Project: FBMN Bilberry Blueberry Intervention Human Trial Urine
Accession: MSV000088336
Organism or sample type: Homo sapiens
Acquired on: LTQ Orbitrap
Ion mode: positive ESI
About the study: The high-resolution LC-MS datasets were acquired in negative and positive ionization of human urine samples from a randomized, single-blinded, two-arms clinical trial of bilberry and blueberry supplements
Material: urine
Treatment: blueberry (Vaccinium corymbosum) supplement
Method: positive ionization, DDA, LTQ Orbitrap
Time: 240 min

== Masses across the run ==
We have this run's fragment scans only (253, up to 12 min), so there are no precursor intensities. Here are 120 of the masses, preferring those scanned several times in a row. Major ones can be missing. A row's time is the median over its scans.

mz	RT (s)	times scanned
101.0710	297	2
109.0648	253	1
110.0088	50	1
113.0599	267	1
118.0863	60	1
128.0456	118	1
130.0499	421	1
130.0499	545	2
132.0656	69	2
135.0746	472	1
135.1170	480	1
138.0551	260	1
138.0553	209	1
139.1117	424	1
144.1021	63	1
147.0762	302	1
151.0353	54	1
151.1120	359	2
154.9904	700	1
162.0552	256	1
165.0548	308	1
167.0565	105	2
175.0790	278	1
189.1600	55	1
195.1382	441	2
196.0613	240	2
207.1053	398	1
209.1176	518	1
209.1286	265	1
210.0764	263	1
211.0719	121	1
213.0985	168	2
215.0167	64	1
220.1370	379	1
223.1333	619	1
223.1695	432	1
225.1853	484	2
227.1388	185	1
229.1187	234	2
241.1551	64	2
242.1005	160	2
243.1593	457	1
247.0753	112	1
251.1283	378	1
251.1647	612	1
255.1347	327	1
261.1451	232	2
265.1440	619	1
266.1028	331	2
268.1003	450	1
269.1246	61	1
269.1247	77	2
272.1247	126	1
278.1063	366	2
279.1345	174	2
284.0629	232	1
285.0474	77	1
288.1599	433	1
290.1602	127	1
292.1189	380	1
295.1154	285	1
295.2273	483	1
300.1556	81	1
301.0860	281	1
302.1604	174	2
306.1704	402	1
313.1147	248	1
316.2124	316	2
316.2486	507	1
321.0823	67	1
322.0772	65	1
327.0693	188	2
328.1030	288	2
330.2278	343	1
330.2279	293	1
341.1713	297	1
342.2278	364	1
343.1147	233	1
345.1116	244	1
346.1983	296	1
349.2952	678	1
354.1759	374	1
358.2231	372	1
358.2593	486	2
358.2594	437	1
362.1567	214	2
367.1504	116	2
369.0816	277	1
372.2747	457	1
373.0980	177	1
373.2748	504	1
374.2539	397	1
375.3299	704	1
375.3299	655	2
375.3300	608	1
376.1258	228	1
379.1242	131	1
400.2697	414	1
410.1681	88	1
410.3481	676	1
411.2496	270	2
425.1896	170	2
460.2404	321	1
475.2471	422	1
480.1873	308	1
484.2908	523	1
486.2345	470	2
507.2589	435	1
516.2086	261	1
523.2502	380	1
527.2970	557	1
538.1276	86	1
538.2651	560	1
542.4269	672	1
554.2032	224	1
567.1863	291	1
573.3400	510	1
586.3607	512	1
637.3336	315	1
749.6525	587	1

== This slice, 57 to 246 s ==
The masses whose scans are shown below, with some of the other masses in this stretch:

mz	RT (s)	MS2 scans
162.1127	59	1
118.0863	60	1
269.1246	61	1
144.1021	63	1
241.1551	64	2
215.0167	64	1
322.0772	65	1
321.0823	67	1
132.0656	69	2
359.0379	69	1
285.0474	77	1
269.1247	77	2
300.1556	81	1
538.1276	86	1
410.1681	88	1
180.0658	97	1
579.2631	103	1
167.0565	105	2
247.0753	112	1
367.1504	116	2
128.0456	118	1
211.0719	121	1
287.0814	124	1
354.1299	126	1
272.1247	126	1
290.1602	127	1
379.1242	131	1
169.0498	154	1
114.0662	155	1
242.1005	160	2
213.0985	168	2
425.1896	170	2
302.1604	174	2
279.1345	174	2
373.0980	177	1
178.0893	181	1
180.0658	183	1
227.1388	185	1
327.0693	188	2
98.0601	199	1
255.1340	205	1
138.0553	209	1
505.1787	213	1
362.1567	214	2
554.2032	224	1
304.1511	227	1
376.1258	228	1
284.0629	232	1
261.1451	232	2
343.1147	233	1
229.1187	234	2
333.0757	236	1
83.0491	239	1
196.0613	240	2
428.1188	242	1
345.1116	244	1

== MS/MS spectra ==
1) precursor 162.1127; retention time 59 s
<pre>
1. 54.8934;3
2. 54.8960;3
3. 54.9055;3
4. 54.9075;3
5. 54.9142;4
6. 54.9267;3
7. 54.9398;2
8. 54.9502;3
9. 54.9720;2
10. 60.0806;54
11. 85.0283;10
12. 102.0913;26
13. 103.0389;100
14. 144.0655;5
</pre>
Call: Ion formula C7H16NO3+; adduct and structure open. Estimated probability 1.00.
Peak formulas, by exact mass:
- m/z 103.0389 C4H7O3+ (loss of C3H9N)
- m/z 102.0913 C5H12NO+ (loss of C2H4O2)
- m/z 85.0283 C4H5O2+
- m/z 60.0806 C3H10N+

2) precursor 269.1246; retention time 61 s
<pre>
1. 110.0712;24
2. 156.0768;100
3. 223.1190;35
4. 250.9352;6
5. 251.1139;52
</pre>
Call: [M+H]+, C11H16N4O4, CC(=O)NCCC(=O)NC(Cc1cnc[nH]1)C(=O)O, N-Acetyl-L-carnosine [level 2].
Peak formulas, by exact mass:
- m/z 251.1139 C11H15N4O3+ (loss of H2O)
- m/z 223.1190 C10H15N4O2+ (loss of CH2O2)
- m/z 156.0768 C6H10N3O2+ (*NC(Cc1cnc[nH]1)C(=O)O)
- m/z 110.0712 C5H8N3+ histidine immonium

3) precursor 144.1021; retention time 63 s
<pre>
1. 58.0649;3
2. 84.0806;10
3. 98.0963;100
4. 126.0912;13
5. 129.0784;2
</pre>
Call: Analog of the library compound (CC(O)CNC1(C(=O)O)CCCC1); mass difference -44.0262, -C2H4O. 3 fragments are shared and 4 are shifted. So [M+H]+ of C7H13NO2. The formula is firmer than the structure.
Peak formulas, by exact mass:
- m/z 126.0912 C7H12NO+ (loss of H2O)
- m/z 98.0963 C6H12N+ (loss of CH2O2)
- m/z 84.0806 C5H10N+ (loss of C2H4O2)
- m/z 58.0649 C3H8N+ (loss of C4H6O2)

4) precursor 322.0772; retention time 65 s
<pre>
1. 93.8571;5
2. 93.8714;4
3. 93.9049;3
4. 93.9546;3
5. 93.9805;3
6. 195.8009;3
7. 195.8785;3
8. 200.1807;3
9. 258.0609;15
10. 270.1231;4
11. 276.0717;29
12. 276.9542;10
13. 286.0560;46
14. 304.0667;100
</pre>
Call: Ion C11H16NO10+, likely [M+H]+ of C11H15NO10; structure open. Estimated probability 0.93. Class: Carboxylic acids and derivatives.
Peak formulas, by exact mass:
- m/z 304.0667 C11H14NO9+ (loss of H2O)
- m/z 286.0560 C11H12NO8+ (loss of 2 H2O)
- m/z 276.0717 C10H14NO8+ (loss of CH2O2)
- m/z 258.0609 C10H12NO7+ (loss of CH2O2 + H2O)

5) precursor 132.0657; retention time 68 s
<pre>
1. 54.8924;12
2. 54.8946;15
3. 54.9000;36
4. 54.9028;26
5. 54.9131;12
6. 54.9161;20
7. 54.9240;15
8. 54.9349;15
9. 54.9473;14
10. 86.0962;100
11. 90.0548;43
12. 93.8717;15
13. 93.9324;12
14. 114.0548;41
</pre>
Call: Ion C5H10NO3+, likely [M+H]+ of C5H9NO3; structure open. Some main peaks are unassigned, so the spectrum may be mixed.

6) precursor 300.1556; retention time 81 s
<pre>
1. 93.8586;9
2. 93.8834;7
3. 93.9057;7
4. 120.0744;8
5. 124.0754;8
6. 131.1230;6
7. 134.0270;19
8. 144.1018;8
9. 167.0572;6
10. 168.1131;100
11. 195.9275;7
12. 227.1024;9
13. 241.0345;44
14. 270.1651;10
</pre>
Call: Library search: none. No formula scored well. Mass differences fit C5H8O4 to 168.1131.

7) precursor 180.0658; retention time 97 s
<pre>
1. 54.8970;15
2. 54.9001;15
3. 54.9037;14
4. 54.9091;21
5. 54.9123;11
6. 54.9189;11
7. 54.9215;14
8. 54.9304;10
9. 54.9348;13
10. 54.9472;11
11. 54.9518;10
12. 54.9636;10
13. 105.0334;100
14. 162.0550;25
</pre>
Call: [M+H]+ of C9H9NO3; a weak lead is Hippuric acid, O=C(O)CNC(=O)c1ccccc1 or something close to it. Some main peaks are unassigned, so the spectrum may be mixed.

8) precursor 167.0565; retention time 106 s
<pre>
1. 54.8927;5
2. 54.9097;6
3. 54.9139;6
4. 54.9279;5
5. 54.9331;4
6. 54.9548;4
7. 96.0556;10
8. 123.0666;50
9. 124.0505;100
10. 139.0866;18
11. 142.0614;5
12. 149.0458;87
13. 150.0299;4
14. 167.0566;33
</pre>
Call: Ion C6H7N4O2+, likely [M+H]+ of C6H6N4O2; structure open. This scan alone may not settle the call. Estimated probability 0.82.
Peak formulas, by exact mass:
- m/z 167.0566 precursor
- m/z 149.0458 C6H5N4O+ (loss of H2O)
- m/z 124.0505 C5H6N3O+ (loss of HNCO)
- m/z 123.0666 C5H7N4+ (loss of CO2)
- m/z 96.0556 C4H6N3+ (loss of C2HNO2)
Chance of each structure for C6H6N4O2 [M+H]+:
- 0.20 3-Methylxanthine, Cn1c(=O)[nH]c(=O)c2[nH]cnc21
- 0.05 7-methylxanthine, Cn1cnc2nc(O)nc(O)c21
- 0.03 4-methyl-2,5-dihydro-1H-pyrazolo[3,4-d]pyrimidine-3,6-dione, Cc1[nH]c(=O)nc2[nH][nH]c(=O)c12
- 0.72 other

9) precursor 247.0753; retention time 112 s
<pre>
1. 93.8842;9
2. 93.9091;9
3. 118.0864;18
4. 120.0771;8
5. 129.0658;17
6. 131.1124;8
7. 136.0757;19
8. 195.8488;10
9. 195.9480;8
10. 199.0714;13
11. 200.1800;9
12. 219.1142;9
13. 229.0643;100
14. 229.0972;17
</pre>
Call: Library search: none. Formula candidates: C9H15N2O4S+, score 0.29. Mass differences fit H2O to 229.0643, CH4S to 199.0714.

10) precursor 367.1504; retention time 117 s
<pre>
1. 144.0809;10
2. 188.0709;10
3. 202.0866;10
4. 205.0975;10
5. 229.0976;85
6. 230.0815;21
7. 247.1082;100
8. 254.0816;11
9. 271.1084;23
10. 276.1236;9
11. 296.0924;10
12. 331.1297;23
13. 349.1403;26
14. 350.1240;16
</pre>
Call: Tentatively Tryptophan 2-C-mannoside, NC(Cc1c(C2OC(CO)C(O)C(O)C2O)[nH]c2ccccc12)C(=O)O (C17H22N2O7, [M+H]+).

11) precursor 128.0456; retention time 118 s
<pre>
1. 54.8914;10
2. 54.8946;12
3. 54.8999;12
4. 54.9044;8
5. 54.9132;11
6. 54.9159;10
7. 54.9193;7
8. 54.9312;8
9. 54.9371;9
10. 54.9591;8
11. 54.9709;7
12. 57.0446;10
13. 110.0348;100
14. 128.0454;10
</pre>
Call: Ion C4H6N3O2+, likely [M+H]+ of C4H5N3O2; structure open. This scan alone may not settle the call. Estimated probability 0.88.
Peak formulas, by exact mass:
- m/z 128.0454 precursor
- m/z 110.0348 C4H4N3O+ (loss of H2O)
- m/z 57.0446 C2H5N2+ (loss of C2HNO2)

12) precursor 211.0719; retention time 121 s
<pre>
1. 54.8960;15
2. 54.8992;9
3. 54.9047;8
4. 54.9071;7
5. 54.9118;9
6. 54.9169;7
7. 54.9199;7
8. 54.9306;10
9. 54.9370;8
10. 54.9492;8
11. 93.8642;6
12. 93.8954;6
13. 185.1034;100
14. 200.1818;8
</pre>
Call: Tentative composition C9H11N2O4+. This scan alone may not settle the call. Some main peaks are unassigned, so the spectrum may be mixed.

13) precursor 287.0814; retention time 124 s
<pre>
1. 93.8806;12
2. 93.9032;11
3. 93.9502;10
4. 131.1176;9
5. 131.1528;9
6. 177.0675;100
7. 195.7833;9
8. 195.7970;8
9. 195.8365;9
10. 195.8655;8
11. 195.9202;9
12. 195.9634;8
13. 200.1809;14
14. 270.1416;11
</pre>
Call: Tentative composition C9H21O6P2+. This scan alone may not settle the call. Estimated probability 0.74.
Peak formulas, by exact mass:
- m/z 177.0675 C7H14O3P+
Chance of each structure for C9H20O6P2 [M+H]+:
- 0.24 CCC1(COP(C)(=O)OC)COP(C)(=O)OC1
- 0.76 other

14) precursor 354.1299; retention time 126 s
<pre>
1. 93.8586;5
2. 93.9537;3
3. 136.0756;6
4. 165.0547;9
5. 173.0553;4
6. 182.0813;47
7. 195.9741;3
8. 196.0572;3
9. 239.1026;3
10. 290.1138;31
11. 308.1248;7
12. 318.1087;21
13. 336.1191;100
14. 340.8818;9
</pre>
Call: [M+H]+ of C15H19N3O7; a weak lead is Asp-Gly-Tyr, NC(CC(=O)O)C(=O)NCC(=O)NC(Cc1ccc(O)cc1)C(=O)O or something close to it. Estimated probability 0.58.
Peak formulas, by exact mass:
- m/z 336.1191 C15H18N3O6+ (loss of H2O)
- m/z 318.1087 C15H16N3O5+ (loss of 2 H2O)
- m/z 290.1138 C14H16N3O4+ (loss of CH2O2 + H2O)
- m/z 182.0813 C9H12NO3+
- m/z 165.0547 C9H9O3+
- m/z 136.0756 C8H10NO+

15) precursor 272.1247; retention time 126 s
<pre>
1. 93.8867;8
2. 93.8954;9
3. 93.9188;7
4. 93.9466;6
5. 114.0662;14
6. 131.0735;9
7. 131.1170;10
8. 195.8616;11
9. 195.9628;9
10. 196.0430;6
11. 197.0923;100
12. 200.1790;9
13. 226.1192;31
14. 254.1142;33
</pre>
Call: Ion C11H18N3O5+, likely [M+H]+ of C11H17N3O5; structure open. This scan alone may not settle the call. Estimated probability 0.84.
Peak formulas, by exact mass:
- m/z 197.0923 C9H13N2O3+ (loss of C2H5NO2)
- m/z 131.1170 C6H15N2O+
- m/z 114.0662 C4H8N3O+

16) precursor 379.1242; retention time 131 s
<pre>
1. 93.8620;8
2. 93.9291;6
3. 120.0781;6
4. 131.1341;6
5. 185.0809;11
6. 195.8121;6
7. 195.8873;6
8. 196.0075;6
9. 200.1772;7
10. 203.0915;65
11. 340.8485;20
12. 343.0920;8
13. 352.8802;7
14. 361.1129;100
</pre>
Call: Tentatively mefloquine, OC(c1cc(C(F)(F)F)nc2c(C(F)(F)F)cccc12)C1CCCCN1 (C17H16F6N2O, [M+H]+). Estimated probability 0.61. Class: Quinolines and derivatives.
Peak formulas, by exact mass:
- m/z 361.1129 C17H15F6N2+ (loss of H2O)
- m/z 203.0915 C10H12F3N+•
Chance of each structure for C17H16F6N2O [M+H]+:
- 0.61 mefloquine, OC(c1cc(C(F)(F)F)nc2c(C(F)(F)F)cccc12)C1CCCCN1
- 0.39 other

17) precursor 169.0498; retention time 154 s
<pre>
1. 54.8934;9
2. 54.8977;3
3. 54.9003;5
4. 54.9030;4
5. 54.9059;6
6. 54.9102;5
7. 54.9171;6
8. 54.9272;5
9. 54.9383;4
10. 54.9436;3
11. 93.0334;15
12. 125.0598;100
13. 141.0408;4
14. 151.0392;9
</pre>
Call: Ion C8H9O4+, likely [M+H]+ of C8H8O4; structure open. Estimated probability 0.91.
Peak formulas, by exact mass:
- m/z 151.0392 C8H7O3+ (loss of H2O)
- m/z 125.0598 C7H9O2+ (loss of CO2)
- m/z 93.0334 C6H5O+ (loss of C2H4O3)

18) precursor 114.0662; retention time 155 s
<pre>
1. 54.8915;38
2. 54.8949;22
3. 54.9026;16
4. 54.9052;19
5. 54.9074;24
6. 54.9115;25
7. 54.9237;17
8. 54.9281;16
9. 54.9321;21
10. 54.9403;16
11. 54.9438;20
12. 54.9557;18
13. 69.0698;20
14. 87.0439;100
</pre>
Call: Tentative composition C4H8N3O+. Some main peaks are unassigned, so the spectrum may be mixed.

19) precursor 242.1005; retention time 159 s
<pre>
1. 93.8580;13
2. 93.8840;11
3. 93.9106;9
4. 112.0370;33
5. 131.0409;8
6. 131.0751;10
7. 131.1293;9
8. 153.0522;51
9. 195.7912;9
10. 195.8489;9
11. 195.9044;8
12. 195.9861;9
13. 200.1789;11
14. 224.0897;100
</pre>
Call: [M+Na]+ of C9H17NO5, probably pantothenic acid, CC(C)(CO)C(O)C(=O)NCCC(=O)O. This scan alone may not settle the call. Estimated probability 0.73.
Peak formulas, by exact mass:
- m/z 224.0897 C9H15NNaO4+ (loss of H2O)
- m/z 153.0522 C6H10NaO3+ (loss of C3H7NO2)
- m/z 112.0370 C3H7NNaO2+
Chance of each structure for C9H17NO5 [M+Na]+:
- 0.73 pantothenic acid, CC(C)(CO)C(O)C(=O)NCCC(=O)O
- 0.27 other

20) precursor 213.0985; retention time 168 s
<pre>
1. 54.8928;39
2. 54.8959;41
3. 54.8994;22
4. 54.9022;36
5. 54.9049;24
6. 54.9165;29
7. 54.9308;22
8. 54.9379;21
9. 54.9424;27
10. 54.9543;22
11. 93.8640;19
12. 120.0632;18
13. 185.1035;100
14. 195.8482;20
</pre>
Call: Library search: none. No formula scored well. Mass differences fit CO to 185.1035.

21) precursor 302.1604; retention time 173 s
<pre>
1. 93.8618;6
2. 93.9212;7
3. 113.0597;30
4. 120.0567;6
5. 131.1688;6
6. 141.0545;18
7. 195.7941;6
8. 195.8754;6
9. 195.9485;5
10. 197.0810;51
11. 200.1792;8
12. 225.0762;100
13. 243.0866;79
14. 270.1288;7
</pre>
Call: Ion formula C14H24NO6+; adduct and structure open. Estimated probability 0.98. Class: Fatty Acyls.
Peak formulas, by exact mass:
- m/z 243.0866 C11H15O6+ (loss of C3H9N)
- m/z 225.0762 C11H13O5+
- m/z 197.0810 C10H13O4+
- m/z 141.0545 C7H9O3+
- m/z 113.0597 C6H9O2+

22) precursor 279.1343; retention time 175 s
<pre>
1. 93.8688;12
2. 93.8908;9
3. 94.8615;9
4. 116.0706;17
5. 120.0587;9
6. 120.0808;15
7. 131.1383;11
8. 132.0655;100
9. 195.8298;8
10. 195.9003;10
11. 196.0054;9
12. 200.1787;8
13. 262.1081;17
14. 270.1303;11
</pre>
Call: Ion C14H19N2O4+, likely [M+H]+ of C14H18N2O4; structure open. This scan alone may not settle the call. Estimated probability 0.78.
Peak formulas, by exact mass:
- m/z 132.0655 C5H10NO3+
- m/z 120.0808 C8H10N+
- m/z 116.0706 C5H10NO2+
Chance of each structure for C14H18N2O4 [M+H]+:
- 0.33 NC(Cc1ccccc1)C(=O)N1CC(O)CC1C(=O)O
- 0.03 alpha-ribazole, Cc1cc2ncn(C3OC(CO)C(O)C3O)c2cc1C
- 0.64 other

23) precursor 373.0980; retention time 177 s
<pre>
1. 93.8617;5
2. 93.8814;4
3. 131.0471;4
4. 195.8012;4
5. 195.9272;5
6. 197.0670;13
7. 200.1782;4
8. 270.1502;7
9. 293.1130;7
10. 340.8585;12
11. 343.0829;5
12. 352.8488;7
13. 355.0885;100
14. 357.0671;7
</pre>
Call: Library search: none. Formula candidates: C13H17N4O9+, score 0.31. Mass differences fit C6H8O6 to 197.0670.

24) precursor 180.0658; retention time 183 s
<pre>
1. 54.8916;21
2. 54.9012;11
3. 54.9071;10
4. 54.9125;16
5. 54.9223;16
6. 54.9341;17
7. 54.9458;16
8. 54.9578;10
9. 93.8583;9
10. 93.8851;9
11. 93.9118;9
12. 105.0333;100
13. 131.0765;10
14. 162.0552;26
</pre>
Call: Tentative composition C9H10NO3+. Estimated probability 0.87.
Peak formulas, by exact mass:
- m/z 162.0552 C9H8NO2+ (loss of H2O)
- m/z 105.0333 C7H5O+ (loss of C2H5NO2)
Chance of each structure for C9H9NO3 [M+H]+:
- 0.34 Hippuric acid, O=C(O)CNC(=O)c1ccccc1
- 0.66 other

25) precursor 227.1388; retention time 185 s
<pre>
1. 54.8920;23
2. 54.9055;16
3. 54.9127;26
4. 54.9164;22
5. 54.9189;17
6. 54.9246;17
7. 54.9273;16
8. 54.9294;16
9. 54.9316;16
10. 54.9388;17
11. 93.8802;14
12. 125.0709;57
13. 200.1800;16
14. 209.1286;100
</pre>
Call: Ion C11H19N2O3+, likely [M+H]+ of C11H18N2O3; structure open. Some main peaks are unassigned, so the spectrum may be mixed.

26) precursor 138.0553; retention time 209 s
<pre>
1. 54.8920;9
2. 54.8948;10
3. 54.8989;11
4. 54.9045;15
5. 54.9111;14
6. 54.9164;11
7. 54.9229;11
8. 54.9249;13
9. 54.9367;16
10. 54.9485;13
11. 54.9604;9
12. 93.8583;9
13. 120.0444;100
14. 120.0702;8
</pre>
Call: Ion formula C7H8NO2+; adduct and structure open. This scan alone may not settle the call. Some main peaks are unassigned, so the spectrum may be mixed.

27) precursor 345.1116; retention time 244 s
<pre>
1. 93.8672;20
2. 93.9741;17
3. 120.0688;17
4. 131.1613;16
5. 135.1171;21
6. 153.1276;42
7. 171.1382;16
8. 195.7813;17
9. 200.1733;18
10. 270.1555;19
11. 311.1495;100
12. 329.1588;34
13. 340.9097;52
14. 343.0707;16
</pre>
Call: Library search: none. No formula scored well.

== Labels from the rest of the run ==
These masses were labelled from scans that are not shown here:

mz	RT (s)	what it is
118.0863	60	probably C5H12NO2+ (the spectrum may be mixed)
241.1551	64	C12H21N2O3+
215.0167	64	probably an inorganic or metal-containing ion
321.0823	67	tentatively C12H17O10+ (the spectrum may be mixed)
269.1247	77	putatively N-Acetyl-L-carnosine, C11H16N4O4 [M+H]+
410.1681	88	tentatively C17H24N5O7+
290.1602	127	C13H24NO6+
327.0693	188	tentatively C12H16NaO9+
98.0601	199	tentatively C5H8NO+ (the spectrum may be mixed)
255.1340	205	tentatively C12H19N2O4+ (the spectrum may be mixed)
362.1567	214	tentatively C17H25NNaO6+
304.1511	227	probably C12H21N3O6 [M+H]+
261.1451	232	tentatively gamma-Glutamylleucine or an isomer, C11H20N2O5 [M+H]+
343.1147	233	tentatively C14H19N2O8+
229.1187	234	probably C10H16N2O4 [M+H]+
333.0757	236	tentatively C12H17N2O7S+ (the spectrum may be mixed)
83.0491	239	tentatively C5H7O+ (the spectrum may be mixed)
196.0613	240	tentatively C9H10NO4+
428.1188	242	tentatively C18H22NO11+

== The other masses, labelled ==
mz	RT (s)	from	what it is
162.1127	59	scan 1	C7H16NO3+
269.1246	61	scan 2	putatively N-Acetyl-L-carnosine, C11H16N4O4 [M+H]+
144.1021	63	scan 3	probably C7H13NO2 [M+H]+
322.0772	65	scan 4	probably C11H15NO10 [M+H]+
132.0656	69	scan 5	probably C5H9NO3 [M+H]+ (the spectrum may be mixed)
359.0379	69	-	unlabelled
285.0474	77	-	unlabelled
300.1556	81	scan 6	unlabelled
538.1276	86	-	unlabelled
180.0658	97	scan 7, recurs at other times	tentatively Hippuric acid or an isomer, C9H9NO3 [M+H]+ (the spectrum may be mixed) (perhaps background, or a peak's tail)
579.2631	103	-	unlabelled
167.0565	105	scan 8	probably C6H6N4O2 [M+H]+
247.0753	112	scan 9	unlabelled
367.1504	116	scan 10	tentatively Tryptophan 2-C-mannoside, C17H22N2O7 [M+H]+
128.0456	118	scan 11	probably C4H5N3O2 [M+H]+
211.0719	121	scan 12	tentatively C9H11N2O4+ (the spectrum may be mixed)
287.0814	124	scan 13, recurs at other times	tentatively C9H21O6P2+ (perhaps background, or a peak's tail)
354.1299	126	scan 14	tentatively Asp-Gly-Tyr or an isomer, C15H19N3O7 [M+H]+
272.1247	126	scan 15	probably C11H17N3O5 [M+H]+
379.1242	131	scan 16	tentatively mefloquine, C17H16F6N2O [M+H]+
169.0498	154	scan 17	probably C8H8O4 [M+H]+
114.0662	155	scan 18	tentatively C4H8N3O+ (the spectrum may be mixed)
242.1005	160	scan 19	likely pantothenic acid, C9H17NO5 [M+Na]+
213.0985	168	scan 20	unlabelled
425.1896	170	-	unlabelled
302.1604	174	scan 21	C14H24NO6+
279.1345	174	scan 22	probably C14H18N2O4 [M+H]+
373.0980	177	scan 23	unlabelled
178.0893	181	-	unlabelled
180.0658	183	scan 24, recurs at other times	tentatively C9H10NO3+ (perhaps background, or a peak's tail)
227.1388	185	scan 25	probably C11H18N2O3 [M+H]+ (the spectrum may be mixed)
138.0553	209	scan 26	probably C7H8NO2+ (the spectrum may be mixed)
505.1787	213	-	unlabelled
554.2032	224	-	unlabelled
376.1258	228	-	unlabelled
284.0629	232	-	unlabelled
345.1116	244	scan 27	unlabelled